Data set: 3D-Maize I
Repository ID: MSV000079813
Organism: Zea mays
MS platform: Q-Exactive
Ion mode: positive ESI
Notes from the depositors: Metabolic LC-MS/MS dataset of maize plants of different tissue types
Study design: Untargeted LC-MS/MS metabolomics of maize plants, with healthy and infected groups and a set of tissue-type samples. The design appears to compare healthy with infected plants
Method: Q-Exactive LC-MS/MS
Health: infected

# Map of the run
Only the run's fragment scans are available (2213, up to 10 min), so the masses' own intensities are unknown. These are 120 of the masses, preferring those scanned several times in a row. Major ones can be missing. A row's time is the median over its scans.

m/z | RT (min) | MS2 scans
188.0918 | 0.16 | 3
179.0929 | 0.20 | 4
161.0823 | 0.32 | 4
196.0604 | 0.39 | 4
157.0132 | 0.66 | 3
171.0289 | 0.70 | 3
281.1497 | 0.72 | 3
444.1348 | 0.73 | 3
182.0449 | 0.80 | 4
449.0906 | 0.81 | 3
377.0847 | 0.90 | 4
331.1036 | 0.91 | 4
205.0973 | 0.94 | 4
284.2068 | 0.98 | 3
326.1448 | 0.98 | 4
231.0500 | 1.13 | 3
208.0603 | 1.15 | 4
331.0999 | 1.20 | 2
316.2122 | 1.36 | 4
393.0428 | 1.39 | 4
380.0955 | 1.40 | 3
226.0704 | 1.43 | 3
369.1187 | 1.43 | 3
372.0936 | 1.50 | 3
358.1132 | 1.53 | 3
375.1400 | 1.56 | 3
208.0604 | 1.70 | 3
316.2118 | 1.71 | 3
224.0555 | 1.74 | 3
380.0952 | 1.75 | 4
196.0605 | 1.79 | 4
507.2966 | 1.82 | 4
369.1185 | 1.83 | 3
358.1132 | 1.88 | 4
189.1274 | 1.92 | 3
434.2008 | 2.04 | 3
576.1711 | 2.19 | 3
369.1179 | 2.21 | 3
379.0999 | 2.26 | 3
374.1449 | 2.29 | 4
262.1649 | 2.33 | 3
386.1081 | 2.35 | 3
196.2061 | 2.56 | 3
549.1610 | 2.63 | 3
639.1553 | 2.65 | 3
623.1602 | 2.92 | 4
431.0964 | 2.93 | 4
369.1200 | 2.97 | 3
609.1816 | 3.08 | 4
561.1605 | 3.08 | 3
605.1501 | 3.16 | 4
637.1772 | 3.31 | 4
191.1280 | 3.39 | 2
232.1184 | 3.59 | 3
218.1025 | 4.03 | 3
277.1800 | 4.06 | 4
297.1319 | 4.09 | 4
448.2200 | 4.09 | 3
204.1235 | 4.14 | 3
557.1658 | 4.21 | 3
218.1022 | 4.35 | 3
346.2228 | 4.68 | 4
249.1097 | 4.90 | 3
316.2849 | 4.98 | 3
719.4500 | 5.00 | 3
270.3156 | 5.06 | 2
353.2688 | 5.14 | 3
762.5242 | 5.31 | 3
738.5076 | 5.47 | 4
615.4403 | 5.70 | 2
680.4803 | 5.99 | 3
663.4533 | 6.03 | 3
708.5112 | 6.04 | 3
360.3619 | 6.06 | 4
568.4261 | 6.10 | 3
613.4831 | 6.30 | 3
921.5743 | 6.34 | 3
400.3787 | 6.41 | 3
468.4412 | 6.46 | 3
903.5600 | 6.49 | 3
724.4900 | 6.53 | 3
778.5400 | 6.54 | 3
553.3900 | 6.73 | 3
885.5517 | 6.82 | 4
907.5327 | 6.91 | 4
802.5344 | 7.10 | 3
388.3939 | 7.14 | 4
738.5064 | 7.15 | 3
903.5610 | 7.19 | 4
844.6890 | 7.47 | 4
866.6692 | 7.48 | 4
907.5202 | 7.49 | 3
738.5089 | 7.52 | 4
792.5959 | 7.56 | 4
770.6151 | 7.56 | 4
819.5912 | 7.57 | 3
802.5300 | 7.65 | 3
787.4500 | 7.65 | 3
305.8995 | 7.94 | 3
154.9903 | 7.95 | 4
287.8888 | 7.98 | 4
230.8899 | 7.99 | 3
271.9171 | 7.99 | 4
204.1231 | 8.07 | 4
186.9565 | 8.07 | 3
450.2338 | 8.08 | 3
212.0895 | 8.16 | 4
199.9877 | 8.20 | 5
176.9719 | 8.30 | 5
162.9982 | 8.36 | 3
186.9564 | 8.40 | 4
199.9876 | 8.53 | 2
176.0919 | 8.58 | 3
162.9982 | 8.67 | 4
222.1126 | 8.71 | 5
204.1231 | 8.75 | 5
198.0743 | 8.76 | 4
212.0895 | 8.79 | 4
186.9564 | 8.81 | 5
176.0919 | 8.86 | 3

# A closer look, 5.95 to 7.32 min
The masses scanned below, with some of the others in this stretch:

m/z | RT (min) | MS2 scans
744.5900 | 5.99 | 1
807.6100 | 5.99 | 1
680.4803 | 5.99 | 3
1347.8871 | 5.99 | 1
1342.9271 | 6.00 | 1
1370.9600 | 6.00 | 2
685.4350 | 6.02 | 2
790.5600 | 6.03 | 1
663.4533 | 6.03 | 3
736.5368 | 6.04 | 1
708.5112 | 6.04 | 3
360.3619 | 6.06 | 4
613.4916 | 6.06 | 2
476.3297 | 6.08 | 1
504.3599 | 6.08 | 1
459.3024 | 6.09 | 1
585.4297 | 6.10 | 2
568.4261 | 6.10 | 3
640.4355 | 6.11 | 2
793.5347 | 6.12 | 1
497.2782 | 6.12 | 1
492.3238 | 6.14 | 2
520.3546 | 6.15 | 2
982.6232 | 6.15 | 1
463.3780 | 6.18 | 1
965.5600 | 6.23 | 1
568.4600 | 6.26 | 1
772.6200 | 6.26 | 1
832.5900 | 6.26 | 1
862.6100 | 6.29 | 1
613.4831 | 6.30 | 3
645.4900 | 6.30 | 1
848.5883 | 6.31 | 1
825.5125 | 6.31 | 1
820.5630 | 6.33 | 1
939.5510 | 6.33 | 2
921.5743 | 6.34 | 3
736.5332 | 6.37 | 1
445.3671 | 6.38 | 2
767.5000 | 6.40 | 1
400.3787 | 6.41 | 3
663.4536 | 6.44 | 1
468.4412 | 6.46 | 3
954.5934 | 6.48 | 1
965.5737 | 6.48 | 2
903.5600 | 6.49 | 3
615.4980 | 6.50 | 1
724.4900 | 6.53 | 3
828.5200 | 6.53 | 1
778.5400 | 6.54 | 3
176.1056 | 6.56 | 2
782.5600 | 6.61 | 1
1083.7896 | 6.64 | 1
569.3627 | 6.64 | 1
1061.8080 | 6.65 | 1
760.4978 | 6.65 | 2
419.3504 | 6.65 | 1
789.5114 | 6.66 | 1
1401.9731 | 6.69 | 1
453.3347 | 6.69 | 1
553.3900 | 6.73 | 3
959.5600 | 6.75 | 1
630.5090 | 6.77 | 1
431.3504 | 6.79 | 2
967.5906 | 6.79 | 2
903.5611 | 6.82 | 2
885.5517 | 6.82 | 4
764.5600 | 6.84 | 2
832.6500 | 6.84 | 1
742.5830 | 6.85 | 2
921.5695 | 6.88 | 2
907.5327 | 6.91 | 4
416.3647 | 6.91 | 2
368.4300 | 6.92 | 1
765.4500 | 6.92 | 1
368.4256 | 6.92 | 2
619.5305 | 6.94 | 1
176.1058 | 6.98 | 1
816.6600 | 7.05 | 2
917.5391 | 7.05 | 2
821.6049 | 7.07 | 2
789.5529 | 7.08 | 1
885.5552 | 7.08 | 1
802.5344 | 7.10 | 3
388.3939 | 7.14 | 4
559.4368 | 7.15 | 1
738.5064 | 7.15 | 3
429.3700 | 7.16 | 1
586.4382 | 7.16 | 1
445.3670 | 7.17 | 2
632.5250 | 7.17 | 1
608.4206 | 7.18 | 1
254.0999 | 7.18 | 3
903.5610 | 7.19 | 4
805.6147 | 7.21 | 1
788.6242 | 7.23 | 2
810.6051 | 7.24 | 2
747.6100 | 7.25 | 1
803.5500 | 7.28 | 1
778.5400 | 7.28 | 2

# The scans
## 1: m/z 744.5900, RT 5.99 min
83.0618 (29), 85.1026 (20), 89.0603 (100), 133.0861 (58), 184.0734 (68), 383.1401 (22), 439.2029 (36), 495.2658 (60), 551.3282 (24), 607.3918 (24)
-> ether phosphatidylcholine; PC O-34:2; C42H82NO7P; [M+H]+.
Assigned peaks:
  184.0734 = C5H15NO4P+

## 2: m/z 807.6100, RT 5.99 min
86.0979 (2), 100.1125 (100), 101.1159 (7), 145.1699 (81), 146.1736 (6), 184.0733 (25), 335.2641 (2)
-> By mass alone: 145.1699 C8H21N2+, 100.1125 C6H14N+. Formula: undetermined. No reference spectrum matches.

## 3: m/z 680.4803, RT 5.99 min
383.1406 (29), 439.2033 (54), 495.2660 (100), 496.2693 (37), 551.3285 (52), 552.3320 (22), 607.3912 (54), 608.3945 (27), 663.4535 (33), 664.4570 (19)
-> [M+NH4]+ of C42H63O4P, probably Tris(2,4-di-tert-butylphenyl)phosphate, CC(C)(C)c1ccc(OP(=O)(Oc2ccc(C(C)(C)C)cc2C(C)(C)C)Oc2ccc(C(C)(C)C)cc2C(C)(C)C)c(C(C)(C)C)c1. Estimated probability 0.86. Likely class: Organic phosphoric acids and derivatives.
Ranked candidates for C42H63O4P [M+NH4]+:
  Tris(2,4-di-tert-butylphenyl)phosphate, CC(C)(C)c1ccc(OP(=O)(Oc2ccc(C(C)(C)C)cc2C(C)(C)C)Oc2ccc(C(C)(C)C)cc2C(C)(C)C)c(C(C)(C)C)c1, p=86%
  something else, p=14%
Assigned peaks:
  663.4535 = C42H64O4P+ (NH3 lost)
  607.3912 = C38H56O4P+ (C4H11N lost)
  551.3285 = C34H48O4P+
  495.2660 = C30H40O4P+
  439.2033 = C26H32O4P+
  383.1406 = C22H24O4P+

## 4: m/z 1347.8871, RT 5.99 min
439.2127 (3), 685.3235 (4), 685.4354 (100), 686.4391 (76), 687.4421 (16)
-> Elutes with scan 3, and the two masses fit one molecule, C42H63O4P, as [M+NH4]+ there and [2M+Na]+ here. The ion is then C84H126NaO8P2+.

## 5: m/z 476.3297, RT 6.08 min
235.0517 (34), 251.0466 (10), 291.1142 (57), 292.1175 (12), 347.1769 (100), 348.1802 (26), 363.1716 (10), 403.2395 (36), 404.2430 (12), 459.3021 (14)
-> [M+NH4]+ of C28H43O3P; best candidate, uncertain: bis(2,4-ditert-butylphenyl) hydrogen phosphite, CC(C)(C)c1ccc(OP(O)Oc2ccc(C(C)(C)C)cc2C(C)(C)C)c(C(C)(C)C)c1. Estimated probability 0.58. Likely class: Benzene and substituted derivatives.
Ranked candidates for C28H43O3P [M+NH4]+:
  bis(2,4-ditert-butylphenyl) hydrogen phosphite, CC(C)(C)c1ccc(OP(O)Oc2ccc(C(C)(C)C)cc2C(C)(C)C)c(C(C)(C)C)c1, p=58%
  something else, p=42%
Assigned peaks:
  459.3021 = C28H44O3P+ (NH3 lost)
  403.2395 = C24H36O3P+ (C4H11N lost)
  347.1769 = C20H28O3P+
  291.1142 = C16H20O3P+
  235.0517 = C12H12O3P+

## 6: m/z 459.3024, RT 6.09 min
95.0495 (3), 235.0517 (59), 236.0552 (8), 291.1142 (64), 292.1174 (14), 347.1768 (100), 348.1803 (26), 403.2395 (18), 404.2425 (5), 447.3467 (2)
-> Elutes with scan 5, and together they fit one molecule, C28H43O3P, as [M+NH4]+ there and [M+H]+ here. The ion is then C28H44O3P+.
Ranked candidates for C28H43O3P [M+H]+:
  bis(2,4-ditert-butylphenyl) hydrogen phosphite, CC(C)(C)c1ccc(OP(O)Oc2ccc(C(C)(C)C)cc2C(C)(C)C)c(C(C)(C)C)c1, p=49%
  bis(3,5-ditert-butylphenyl) hydrogen phosphite, CC(C)(C)c1cc(OP(O)Oc2cc(C(C)(C)C)cc(C(C)(C)C)c2)cc(C(C)(C)C)c1, p=3%
  bis(3,4-ditert-butylphenyl) hydrogen phosphite, CC(C)(C)c1ccc(OP(O)Oc2ccc(C(C)(C)C)c(C(C)(C)C)c2)cc1C(C)(C)C, p=3%
  something else, p=45%
Assigned peaks:
  403.2395 = C24H36O3P+ (C4H8 lost)
  347.1768 = C20H28O3P+
  291.1142 = C16H20O3P+
  235.0517 = C12H12O3P+

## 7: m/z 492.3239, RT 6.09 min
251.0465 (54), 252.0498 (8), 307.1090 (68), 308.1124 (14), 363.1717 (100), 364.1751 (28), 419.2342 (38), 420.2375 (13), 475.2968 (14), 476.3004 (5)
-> [M+NH4]+ of C28H43O4P; best candidate, uncertain: bis(2,4-ditert-butylphenyl) hydrogen phosphate, CC(C)(C)c1ccc(OP(=O)(O)Oc2ccc(C(C)(C)C)cc2C(C)(C)C)c(C(C)(C)C)c1. Estimated probability 0.64. Likely class: Organic phosphoric acids and derivatives.
Ranked candidates for C28H43O4P [M+NH4]+:
  bis(2,4-ditert-butylphenyl) hydrogen phosphate, CC(C)(C)c1ccc(OP(=O)(O)Oc2ccc(C(C)(C)C)cc2C(C)(C)C)c(C(C)(C)C)c1, p=64%
  bis(2,6-ditert-butylphenyl) hydrogen phosphate, CC(C)(C)c1cccc(C(C)(C)C)c1OP(=O)(O)Oc1c(C(C)(C)C)cccc1C(C)(C)C, p=4%
  bis(3,5-ditert-butylphenyl) hydrogen phosphate, CC(C)(C)c1cc(OP(=O)(O)Oc2cc(C(C)(C)C)cc(C(C)(C)C)c2)cc(C(C)(C)C)c1, p=3%
  something else, p=29%
Assigned peaks:
  475.2968 = C28H44O4P+ (NH3 lost)
  419.2342 = C24H36O4P+ (C4H11N lost)
  363.1717 = C20H28O4P+
  307.1090 = C16H20O4P+
  251.0465 = C12H12O4P+

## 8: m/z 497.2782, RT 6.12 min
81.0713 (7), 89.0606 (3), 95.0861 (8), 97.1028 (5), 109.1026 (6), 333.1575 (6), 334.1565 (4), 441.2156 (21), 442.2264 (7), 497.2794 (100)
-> Appears at about the same time as scan 7, and the two masses fit one molecule, C28H43O4P, as [M+NH4]+ there and [M+Na]+ here. So this ion is probably C28H43NaO4P+.
Assigned peaks:
  497.2794 = C28H43NaO4P+ (precursor)
  442.2264 = C24H36NaO4P+•
  441.2156 = C24H35NaO4P+ (C4H8 lost)
  95.0861 = C7H11+

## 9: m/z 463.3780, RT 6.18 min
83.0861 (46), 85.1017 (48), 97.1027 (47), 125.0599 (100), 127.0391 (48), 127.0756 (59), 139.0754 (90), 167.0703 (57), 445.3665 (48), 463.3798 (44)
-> Ion formula C29H51O4+; adduct and structure open. Estimated probability 0.99.
Assigned peaks:
  463.3798 = C29H51O4+ (precursor)
  445.3665 = C29H49O3+ (H2O lost)
  167.0703 = C9H11O3+
  139.0754 = C8H11O2+
  127.0756 = C7H11O2+
  127.0391 = C6H7O3+
  125.0599 = C7H9O2+
  85.1017 = C6H13+
  83.0861 = C6H11+

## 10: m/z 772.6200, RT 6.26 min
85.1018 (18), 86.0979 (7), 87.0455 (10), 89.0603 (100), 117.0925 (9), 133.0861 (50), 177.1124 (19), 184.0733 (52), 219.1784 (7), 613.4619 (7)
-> [M+H]+ of PC O-36:2, C44H86NO7P (rule-based lipid annotation).
Assigned peaks:
  613.4619 = C35H66O6P+
  184.0733 = C5H15NO4P+
  85.1018 = C6H13+

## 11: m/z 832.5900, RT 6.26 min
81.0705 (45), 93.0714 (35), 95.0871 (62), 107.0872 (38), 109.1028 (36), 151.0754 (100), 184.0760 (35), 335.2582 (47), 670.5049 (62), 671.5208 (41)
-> By mass alone: 81.0705 C6H9+. Formula: undetermined. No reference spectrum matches.

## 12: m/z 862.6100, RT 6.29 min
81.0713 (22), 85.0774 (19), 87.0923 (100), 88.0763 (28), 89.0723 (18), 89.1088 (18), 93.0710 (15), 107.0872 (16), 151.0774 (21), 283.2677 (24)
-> By mass alone: 88.0763 C4H10NO+, 87.0923 C4H11N2+. Formula: undetermined. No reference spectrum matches.

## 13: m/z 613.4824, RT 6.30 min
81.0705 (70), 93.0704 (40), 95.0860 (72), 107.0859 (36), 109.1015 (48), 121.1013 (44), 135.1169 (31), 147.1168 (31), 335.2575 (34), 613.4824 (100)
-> Ion formula C39H65O5+; adduct and structure open. Estimated probability 1.00. Likely class: Glycerolipids.
Assigned peaks:
  613.4824 = C39H65O5+ (precursor)
  335.2575 = C21H35O3+
  147.1168 = C11H15+
  135.1169 = C10H15+
  121.1013 = C9H13+
  109.1015 = C8H13+
  107.0859 = C8H11+
  95.0860 = C7H11+
  93.0704 = C7H9+
  81.0705 = C6H9+

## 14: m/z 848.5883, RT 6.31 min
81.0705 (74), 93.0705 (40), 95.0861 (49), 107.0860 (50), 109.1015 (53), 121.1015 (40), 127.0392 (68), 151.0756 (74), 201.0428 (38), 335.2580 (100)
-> By mass alone: 121.1015 C9H13+, 109.1015 C8H13+, 107.0860 C8H11+, 95.0861 C7H11+, 93.0705 C7H9+, 81.0705 C6H9+. Formula: undetermined. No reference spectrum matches.

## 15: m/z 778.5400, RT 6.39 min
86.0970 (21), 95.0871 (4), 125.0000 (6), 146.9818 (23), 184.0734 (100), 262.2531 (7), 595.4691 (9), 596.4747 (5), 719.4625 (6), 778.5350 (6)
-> Ion formula C42H78NNaO8P+; adduct and structure open. Estimated probability 0.97. Likely class: Glycerophospholipids.
Assigned peaks:
  778.5350 = C42H78NNaO8P+ (precursor)
  719.4625 = C39H69NaO8P+ (C3H9N lost)
  262.2531 = C18H32N+
  146.9818 = C2H5NaO4P+
  86.0970 = C5H12N+

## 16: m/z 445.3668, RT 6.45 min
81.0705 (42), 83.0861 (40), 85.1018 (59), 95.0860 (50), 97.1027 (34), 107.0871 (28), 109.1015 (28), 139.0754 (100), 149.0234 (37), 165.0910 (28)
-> Ion formula C29H49O3+; adduct and structure open. Estimated probability 0.98.
Ranked candidates for C29H48O3 [M+H]+:
  Cc1c(C)c2c(c(C=O)c1O)CCC(C)(CCCC(C)CCCC(C)CCCC(C)C)O2, p=8%
  CC(=CCC1=C(C)C(=O)C2(C)OC2(C)C1=O)CCCC(C)CCCC(C)CCCC(C)C, p=4%
  something else, p=88%
Assigned peaks:
  165.0910 = C10H13O2+
  149.0234 = C8H5O3+
  139.0754 = C8H11O2+
  109.1015 = C8H13+
  95.0860 = C7H11+
  85.1018 = C6H13+
  83.0861 = C6H11+
  81.0705 = C6H9+

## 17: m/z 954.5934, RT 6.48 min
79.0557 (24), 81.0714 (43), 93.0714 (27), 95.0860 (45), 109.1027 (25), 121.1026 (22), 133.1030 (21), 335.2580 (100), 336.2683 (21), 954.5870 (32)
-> By mass alone: 95.0860 C7H11+. Formula: undetermined. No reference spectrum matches.

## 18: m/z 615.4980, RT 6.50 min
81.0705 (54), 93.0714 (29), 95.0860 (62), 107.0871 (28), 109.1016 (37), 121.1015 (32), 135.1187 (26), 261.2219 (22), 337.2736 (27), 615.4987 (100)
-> Ion formula C39H67O5+; adduct and structure open. Estimated probability 0.99. Likely class: Glycerolipids.
Assigned peaks:
  615.4987 = C39H67O5+ (precursor)
  337.2736 = C21H37O3+
  261.2219 = C18H29O+
  121.1015 = C9H13+
  109.1016 = C8H13+
  95.0860 = C7H11+
  81.0705 = C6H9+

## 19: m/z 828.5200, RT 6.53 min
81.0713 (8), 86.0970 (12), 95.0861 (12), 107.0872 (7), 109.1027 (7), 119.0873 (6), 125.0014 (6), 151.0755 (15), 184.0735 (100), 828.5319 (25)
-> By mass alone: 95.0861 C7H11+, 86.0970 C5H12N+. Formula: undetermined. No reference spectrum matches.

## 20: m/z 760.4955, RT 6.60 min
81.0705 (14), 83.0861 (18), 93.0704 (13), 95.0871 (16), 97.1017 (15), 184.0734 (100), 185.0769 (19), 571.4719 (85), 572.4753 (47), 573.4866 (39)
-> The ion is best explained as C43H71NO8P+.
Assigned peaks:
  573.4866 = C37H65O4+
  571.4719 = C37H63O4+
  184.0734 = C5H15NO4P+
  97.1017 = C7H13+
  93.0704 = C7H9+
  83.0861 = C6H11+
  81.0705 = C6H9+

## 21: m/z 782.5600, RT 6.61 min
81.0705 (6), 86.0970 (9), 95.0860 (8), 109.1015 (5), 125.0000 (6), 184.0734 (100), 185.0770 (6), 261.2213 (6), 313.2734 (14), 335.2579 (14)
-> By mass alone: 95.0860 C7H11+, 86.0970 C5H12N+, 81.0705 C6H9+. Formula: undetermined. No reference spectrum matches.

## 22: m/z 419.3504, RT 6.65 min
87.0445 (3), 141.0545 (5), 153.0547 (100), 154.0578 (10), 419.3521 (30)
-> Ion C27H47O3+, likely [M+H]+ of C27H46O3; structure open. Estimated probability 0.91.
Ranked candidates for C27H46O3 [M+H]+:
  CCCCCCCCCCCCCCCCCCCCC1=CC(=O)C=C(OC)C1=O (in silico), p=8%
  COc1c(O)cc(O)cc1CCC(C)CCCC(C)CCCC(C)CCC=C(C)C, p=4%
  something else, p=88%
Assigned peaks:
  419.3521 = C27H47O3+ (precursor)
  153.0547 = C8H9O3+
  141.0545 = C7H9O3+

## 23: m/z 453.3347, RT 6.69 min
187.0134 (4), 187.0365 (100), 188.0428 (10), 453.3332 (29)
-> Tentative composition C28H46NaO3+. Estimated probability 0.68.
Ranked candidates for C28H46O3 [M+Na]+:
  Cc1cc(O)c(C=O)c2c1OC(C)(CCCC(C)CCCC(C)CCCC(C)C)CC2, p=18%
  CC1=C(C)C2=C(CCC(C)(CCCC(C)CCCC(C)CCCC(C)C)O2)C(=O)C1=O, p=10%
  Cc1c(O)cc2c(c1C=O)OC(C)(CCCC(C)CCCC(C)CCCC(C)C)CC2, p=7%
  CC(=CCC1=C(O)C(C)=C(C)C(=O)C1=O)CCCC(C)CCCC(C)CCCC(C)C, p=6%
  CC(=O)c1c(O)ccc2c1OC(C)(CCCC(C)CCCC(C)CCCC(C)C)CC2, p=5%
  something else, p=54%
Assigned peaks:
  453.3332 = C28H46NaO3+ (precursor)
  187.0365 = C9H8NaO3+

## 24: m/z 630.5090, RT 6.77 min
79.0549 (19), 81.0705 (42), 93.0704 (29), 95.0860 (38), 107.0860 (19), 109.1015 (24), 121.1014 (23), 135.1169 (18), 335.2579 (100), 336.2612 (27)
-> diacylglycerol; DG 18:3_18:3; C39H64O5; [M+NH4]+.
Assigned peaks:
  335.2579 = C21H35O3+
  135.1169 = C10H15+
  121.1014 = C9H13+
  109.1015 = C8H13+
  107.0860 = C8H11+
  95.0860 = C7H11+
  93.0704 = C7H9+
  81.0705 = C6H9+
  79.0549 = C6H7+

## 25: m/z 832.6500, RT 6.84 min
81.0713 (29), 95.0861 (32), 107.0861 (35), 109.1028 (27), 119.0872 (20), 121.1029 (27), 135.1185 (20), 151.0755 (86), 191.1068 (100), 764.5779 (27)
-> By mass alone: 107.0861 C8H11+, 95.0861 C7H11+. Formula: undetermined. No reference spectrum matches.

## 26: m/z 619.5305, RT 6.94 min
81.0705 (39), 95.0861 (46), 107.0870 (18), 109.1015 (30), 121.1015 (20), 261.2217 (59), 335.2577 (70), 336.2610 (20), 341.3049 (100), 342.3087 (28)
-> Ion C39H71O5+, likely [M+H]+ of C39H70O5; structure open. Estimated probability 0.96. Likely class: Glycerolipids.
Assigned peaks:
  341.3049 = C21H41O3+
  335.2577 = C21H35O3+
  261.2217 = C18H29O+
  121.1015 = C9H13+
  109.1015 = C8H13+
  95.0861 = C7H11+
  81.0705 = C6H9+

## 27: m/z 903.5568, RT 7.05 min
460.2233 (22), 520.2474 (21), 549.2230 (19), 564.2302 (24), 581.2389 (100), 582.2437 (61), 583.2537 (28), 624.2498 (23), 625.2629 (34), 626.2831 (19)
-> Tentative composition C55H73N4O7+. What was isolated is the M+2 isotope of that ion. Estimated probability 0.62.

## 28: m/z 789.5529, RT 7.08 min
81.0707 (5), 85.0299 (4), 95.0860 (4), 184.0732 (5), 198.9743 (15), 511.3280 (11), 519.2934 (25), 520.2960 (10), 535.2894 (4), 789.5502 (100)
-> By mass alone: 95.0860 C7H11+, 81.0707 C6H9+. Formula: undetermined. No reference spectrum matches.

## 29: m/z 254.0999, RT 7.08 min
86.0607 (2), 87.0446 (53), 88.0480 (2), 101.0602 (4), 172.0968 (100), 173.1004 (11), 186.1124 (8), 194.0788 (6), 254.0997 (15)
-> [M+Na]+ of C10H17NO5; best candidate, uncertain: 2-[acetyl(2-acetyloxyethyl)amino]ethyl acetate, CC(=O)OCCN(CCOC(C)=O)C(C)=O. Estimated probability 0.65. Likely class: Carboxylic acids and derivatives.
Ranked candidates for C10H17NO5 [M+Na]+:
  2-[acetyl(2-acetyloxyethyl)amino]ethyl acetate, CC(=O)OCCN(CCOC(C)=O)C(C)=O, p=65%
  something else, p=35%
Assigned peaks:
  254.0997 = C10H17NNaO5+ (precursor)
  194.0788 = C8H13NNaO3+ (C2H4O2 lost)
  186.1124 = C9H16NO3+ (CHNaO2 lost)
  172.0968 = C8H14NO3+ (C2H3NaO2 lost)
  101.0602 = C5H9O2+
  87.0446 = C4H7O2+

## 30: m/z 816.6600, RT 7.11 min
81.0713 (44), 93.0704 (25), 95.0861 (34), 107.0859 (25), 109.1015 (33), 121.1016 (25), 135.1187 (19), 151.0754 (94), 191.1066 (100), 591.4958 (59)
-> By mass alone: 121.1016 C9H13+, 109.1015 C8H13+, 107.0859 C8H11+, 95.0861 C7H11+, 93.0704 C7H9+. Formula: undetermined. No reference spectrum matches.

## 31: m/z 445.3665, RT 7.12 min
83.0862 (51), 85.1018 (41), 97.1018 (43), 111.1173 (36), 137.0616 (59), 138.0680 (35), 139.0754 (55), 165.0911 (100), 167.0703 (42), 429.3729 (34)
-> Ion formula C29H49O3+; adduct and structure open. A better scan would help confirm this. Estimated probability 0.94.
Assigned peaks:
  167.0703 = C9H11O3+
  165.0911 = C10H13O2+
  139.0754 = C8H11O2+
  138.0680 = C8H10O2+•
  111.1173 = C8H15+
  97.1018 = C7H13+
  85.1018 = C6H13+
  83.0862 = C6H11+

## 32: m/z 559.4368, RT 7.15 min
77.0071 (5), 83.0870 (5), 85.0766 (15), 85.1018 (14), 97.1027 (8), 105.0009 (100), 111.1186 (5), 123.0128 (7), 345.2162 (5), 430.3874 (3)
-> By mass alone: 85.1018 C6H13+, 85.0766 C4H9N2+. Formula: undetermined. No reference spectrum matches.

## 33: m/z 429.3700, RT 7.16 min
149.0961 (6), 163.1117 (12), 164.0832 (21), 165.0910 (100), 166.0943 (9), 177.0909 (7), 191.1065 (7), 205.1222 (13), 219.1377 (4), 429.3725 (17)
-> Ion formula C29H49O2+; adduct and structure open. Estimated probability 0.98. Likely class: Prenol lipids.
Ranked candidates for C29H48O2 [M+H]+:
  Cc1c(C)c2c(c(C)c1O)CCC(C)(C=CCC(C)CCCC(C)CCCC(C)C)O2, p=26%
  something else, p=74%
Assigned peaks:
  429.3725 = C29H49O2+ (precursor)
  205.1222 = C13H17O2+
  191.1065 = C12H15O2+
  177.0909 = C11H13O2+
  165.0910 = C10H13O2+
  164.0832 = C10H12O2+•
  163.1117 = C11H15O+
  149.0961 = C10H13O+

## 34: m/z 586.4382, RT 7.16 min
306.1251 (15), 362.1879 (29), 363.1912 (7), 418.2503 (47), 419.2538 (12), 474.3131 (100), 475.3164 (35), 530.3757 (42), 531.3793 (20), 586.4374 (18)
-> Ion C36H61NO3P+, likely [M+H]+ of C36H60NO3P; structure open. Estimated probability 0.83. Likely class: Benzene and substituted derivatives.
Ranked candidates for C36H60NO3P [M+H]+:
  CCCCN(CCCC)P(=O)(Oc1ccc(C(C)(C)C)cc1C(C)(C)C)Oc1ccc(C(C)(C)C)cc1C(C)(C)C (in silico), p=11%
  CC(C)(C)c1cc(C(C)(C)C)c(OP(N)(=O)Oc2c(C(C)(C)C)cc(C(C)(C)C)cc2C(C)(C)C)c(C(C)(C)C)c1 (in silico), p=3%
  something else, p=86%
Assigned peaks:
  586.4374 = C36H61NO3P+ (precursor)
  530.3757 = C32H53NO3P+ (C4H8 lost)
  474.3131 = C28H45NO3P+
  418.2503 = C24H37NO3P+
  362.1879 = C20H29NO3P+
  306.1251 = C16H21NO3P+

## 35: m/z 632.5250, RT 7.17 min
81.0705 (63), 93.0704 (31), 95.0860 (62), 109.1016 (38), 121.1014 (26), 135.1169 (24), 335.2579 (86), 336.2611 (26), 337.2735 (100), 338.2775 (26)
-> Lipid: DG 18:2_18:3 (C39H66O5, [M+NH4]+).
Assigned peaks:
  337.2735 = C21H37O3+
  335.2579 = C21H35O3+
  135.1169 = C10H15+
  121.1014 = C9H13+
  109.1016 = C8H13+
  95.0860 = C7H11+
  93.0704 = C7H9+
  81.0705 = C6H9+

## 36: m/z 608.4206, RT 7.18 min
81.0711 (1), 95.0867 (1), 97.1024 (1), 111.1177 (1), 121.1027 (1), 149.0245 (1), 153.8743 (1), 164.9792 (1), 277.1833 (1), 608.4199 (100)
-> Appears at about the same time as scan 34, and together they fit one molecule, C36H60NO3P, as [M+H]+ there and [M+Na]+ here. So this ion is probably C36H60NNaO3P+.

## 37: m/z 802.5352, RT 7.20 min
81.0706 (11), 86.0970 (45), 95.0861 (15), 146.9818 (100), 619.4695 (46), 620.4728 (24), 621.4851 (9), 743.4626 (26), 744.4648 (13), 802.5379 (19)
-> Lipid PC 36:5 (C44H78NO8P, [M+Na]+); chains and positions are not fixed. Estimated probability 0.91.
Assigned peaks:
  802.5379 = C44H78NNaO8P+ (precursor)
  743.4626 = C41H69NaO8P+ (C3H9N lost)
  146.9818 = C2H5NaO4P+
  95.0861 = C7H11+
  86.0970 = C5H12N+
  81.0706 = C6H9+

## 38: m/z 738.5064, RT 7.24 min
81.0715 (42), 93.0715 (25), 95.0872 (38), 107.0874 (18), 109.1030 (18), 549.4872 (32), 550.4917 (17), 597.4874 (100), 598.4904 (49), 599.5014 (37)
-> Ion formula C39H74NNaO8P+; adduct and structure open. This ion alone may not settle the call.

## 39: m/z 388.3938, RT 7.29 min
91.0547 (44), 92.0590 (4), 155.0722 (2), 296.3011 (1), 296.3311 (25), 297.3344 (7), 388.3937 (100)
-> N-Benzyldimethylstearyl ammonium, CCCCCCCCCCCCCCCCCC[N+](C)(C)Cc1ccccc1 or a close isomer (C27H50N, [M]+). Estimated probability 0.96. Likely class: Benzene and substituted derivatives.
Assigned peaks:
  388.3937 = C27H50N+ (precursor)
  296.3311 = C20H42N+ (C7H8 lost)
  91.0547 = C7H7+

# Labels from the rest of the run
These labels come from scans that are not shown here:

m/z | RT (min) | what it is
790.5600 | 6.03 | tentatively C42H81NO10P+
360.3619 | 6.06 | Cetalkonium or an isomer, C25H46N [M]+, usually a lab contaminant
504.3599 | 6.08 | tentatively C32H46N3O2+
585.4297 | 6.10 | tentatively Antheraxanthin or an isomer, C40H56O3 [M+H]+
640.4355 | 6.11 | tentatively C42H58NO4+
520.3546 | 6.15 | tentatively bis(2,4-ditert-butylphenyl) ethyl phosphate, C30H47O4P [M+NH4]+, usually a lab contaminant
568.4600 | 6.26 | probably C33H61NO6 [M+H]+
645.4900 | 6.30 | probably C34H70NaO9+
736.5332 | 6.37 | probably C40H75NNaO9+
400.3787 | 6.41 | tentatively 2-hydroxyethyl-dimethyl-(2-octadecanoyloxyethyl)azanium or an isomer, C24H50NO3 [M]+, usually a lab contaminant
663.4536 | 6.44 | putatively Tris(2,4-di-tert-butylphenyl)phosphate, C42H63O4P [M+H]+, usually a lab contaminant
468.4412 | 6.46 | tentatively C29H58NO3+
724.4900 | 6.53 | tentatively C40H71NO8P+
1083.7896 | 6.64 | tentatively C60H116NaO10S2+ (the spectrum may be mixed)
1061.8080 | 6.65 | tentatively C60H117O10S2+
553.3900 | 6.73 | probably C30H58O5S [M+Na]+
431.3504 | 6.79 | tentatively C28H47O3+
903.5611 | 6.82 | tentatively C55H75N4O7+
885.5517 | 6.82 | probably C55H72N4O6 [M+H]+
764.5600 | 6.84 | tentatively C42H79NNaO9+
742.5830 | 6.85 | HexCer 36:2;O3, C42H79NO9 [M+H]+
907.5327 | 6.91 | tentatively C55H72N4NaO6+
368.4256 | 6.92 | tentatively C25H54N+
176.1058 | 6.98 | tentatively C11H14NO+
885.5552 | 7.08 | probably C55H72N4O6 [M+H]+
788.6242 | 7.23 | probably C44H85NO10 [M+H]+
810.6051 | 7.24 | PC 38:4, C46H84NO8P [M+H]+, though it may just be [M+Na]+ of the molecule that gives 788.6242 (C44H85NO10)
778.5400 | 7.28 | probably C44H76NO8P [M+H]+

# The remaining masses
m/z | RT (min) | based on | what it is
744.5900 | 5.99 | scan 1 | PC O-34:2, C42H82NO7P [M+H]+
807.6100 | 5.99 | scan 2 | unlabelled
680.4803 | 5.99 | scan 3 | likely Tris(2,4-di-tert-butylphenyl)phosphate, C42H63O4P [M+NH4]+, usually a lab contaminant
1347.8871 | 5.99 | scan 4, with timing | probably [2M+Na]+ of the molecule that gives 680.4803 (likely Tris(2,4-di-tert-butylphenyl)phosphate), usually a lab contaminant
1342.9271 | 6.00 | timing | probably [2M+NH4]+ of the molecule that gives 680.4803 (likely Tris(2,4-di-tert-butylphenyl)phosphate), usually a lab contaminant
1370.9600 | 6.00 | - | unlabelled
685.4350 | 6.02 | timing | probably [M+Na]+ of the molecule that gives 680.4803 (likely Tris(2,4-di-tert-butylphenyl)phosphate), usually a lab contaminant
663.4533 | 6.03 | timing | probably [M+H]+ of the molecule that gives 680.4803 (likely Tris(2,4-di-tert-butylphenyl)phosphate), usually a lab contaminant
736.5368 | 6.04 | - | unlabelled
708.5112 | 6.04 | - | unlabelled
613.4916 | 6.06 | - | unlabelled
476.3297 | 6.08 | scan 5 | tentatively bis(2,4-ditert-butylphenyl) hydrogen phosphite, C28H43O3P [M+NH4]+, usually a lab contaminant
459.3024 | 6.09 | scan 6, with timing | probably [M+H]+ of the molecule that gives 476.3297 (C28H43O3P), usually a lab contaminant
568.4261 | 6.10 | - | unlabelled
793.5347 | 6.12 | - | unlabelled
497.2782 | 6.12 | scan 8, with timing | probably [M+Na]+ of the molecule that gives 492.3238 (C28H43O4P), usually a lab contaminant
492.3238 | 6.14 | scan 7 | tentatively bis(2,4-ditert-butylphenyl) hydrogen phosphate, C28H43O4P [M+NH4]+, usually a lab contaminant
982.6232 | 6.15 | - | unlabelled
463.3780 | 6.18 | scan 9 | C29H51O4+
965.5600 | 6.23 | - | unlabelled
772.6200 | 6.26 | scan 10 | PC O-36:2, C44H86NO7P [M+H]+
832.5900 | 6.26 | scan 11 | unlabelled
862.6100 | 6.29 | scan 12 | unlabelled
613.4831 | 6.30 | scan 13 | C39H65O5+
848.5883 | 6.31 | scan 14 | unlabelled
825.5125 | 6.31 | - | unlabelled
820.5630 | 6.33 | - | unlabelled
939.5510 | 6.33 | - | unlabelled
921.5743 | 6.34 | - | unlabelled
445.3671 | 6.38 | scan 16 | C29H49O3+
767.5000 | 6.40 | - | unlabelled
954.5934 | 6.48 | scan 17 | unlabelled
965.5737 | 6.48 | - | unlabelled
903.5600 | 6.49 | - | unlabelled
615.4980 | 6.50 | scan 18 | C39H67O5+
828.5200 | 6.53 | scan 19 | unlabelled
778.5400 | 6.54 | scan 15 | C42H78NNaO8P+
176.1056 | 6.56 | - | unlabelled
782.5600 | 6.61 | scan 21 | unlabelled
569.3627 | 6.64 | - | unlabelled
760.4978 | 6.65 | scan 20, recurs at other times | C43H71NO8P+ (perhaps background, or a peak's tail)
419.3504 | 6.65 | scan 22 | probably C27H46O3 [M+H]+
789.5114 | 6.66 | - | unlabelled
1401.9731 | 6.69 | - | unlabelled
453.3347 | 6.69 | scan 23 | tentatively C28H46NaO3+
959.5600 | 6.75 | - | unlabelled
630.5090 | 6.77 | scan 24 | DG 18:3_18:3, C39H64O5 [M+NH4]+
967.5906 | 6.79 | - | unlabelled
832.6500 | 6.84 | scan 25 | unlabelled
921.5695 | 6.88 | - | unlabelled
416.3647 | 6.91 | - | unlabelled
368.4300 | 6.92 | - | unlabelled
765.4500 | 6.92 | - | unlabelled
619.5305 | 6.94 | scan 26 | probably C39H70O5 [M+H]+
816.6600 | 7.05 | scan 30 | unlabelled
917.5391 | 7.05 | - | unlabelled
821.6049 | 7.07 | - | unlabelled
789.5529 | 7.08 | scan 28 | unlabelled
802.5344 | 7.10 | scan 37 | PC 36:5, C44H78NO8P [M+Na]+
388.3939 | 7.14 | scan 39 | N-Benzyldimethylstearyl ammonium or an isomer, C27H50N [M]+, usually a lab contaminant
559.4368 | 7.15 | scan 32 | unlabelled
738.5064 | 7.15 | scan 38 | probably C39H74NNaO8P+
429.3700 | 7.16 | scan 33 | C29H49O2+
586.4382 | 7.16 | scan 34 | probably C36H60NO3P [M+H]+
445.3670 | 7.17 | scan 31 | probably C29H49O3+
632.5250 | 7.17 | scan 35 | DG 18:2_18:3, C39H66O5 [M+NH4]+
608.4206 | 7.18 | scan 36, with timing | probably [M+Na]+ of the molecule that gives 586.4382 (C36H60NO3P)
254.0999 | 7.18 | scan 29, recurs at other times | tentatively 2-[acetyl(2-acetyloxyethyl)amino]ethyl acetate, C10H17NO5 [M+Na]+, usually a lab contaminant (perhaps background, or a peak's tail)
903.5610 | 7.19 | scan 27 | perhaps an isotope peak of C55H73N4O7+
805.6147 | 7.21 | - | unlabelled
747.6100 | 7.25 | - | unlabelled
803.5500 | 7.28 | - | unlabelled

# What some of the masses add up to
- At 5.99 min, 5 masses probably come from one molecule, likely Tris(2,4-di-tert-butylphenyl)phosphate (C42H63O4P), usually a lab contaminant: 680.4803 [M+NH4]+, 663.4533 [M+H]+, 685.4350 [M+Na]+, 1347.8871 [2M+Na]+ and 1342.9271 [2M+NH4]+.
- At 6.08 min, 2 masses probably come from one molecule, tentatively bis(2,4-ditert-butylphenyl) hydrogen phosphite (C28H43O3P), usually a lab contaminant: 476.3297 [M+NH4]+ and 459.3024 [M+H]+.
- At 6.14 min, 2 masses probably come from one molecule, tentatively bis(2,4-ditert-butylphenyl) hydrogen phosphate (C28H43O4P), usually a lab contaminant: 492.3238 [M+NH4]+ and 497.2782 [M+Na]+.
- At 7.16 min, 2 masses probably come from one molecule, C36H60NO3P: 586.4382 [M+H]+ and 608.4206 [M+Na]+.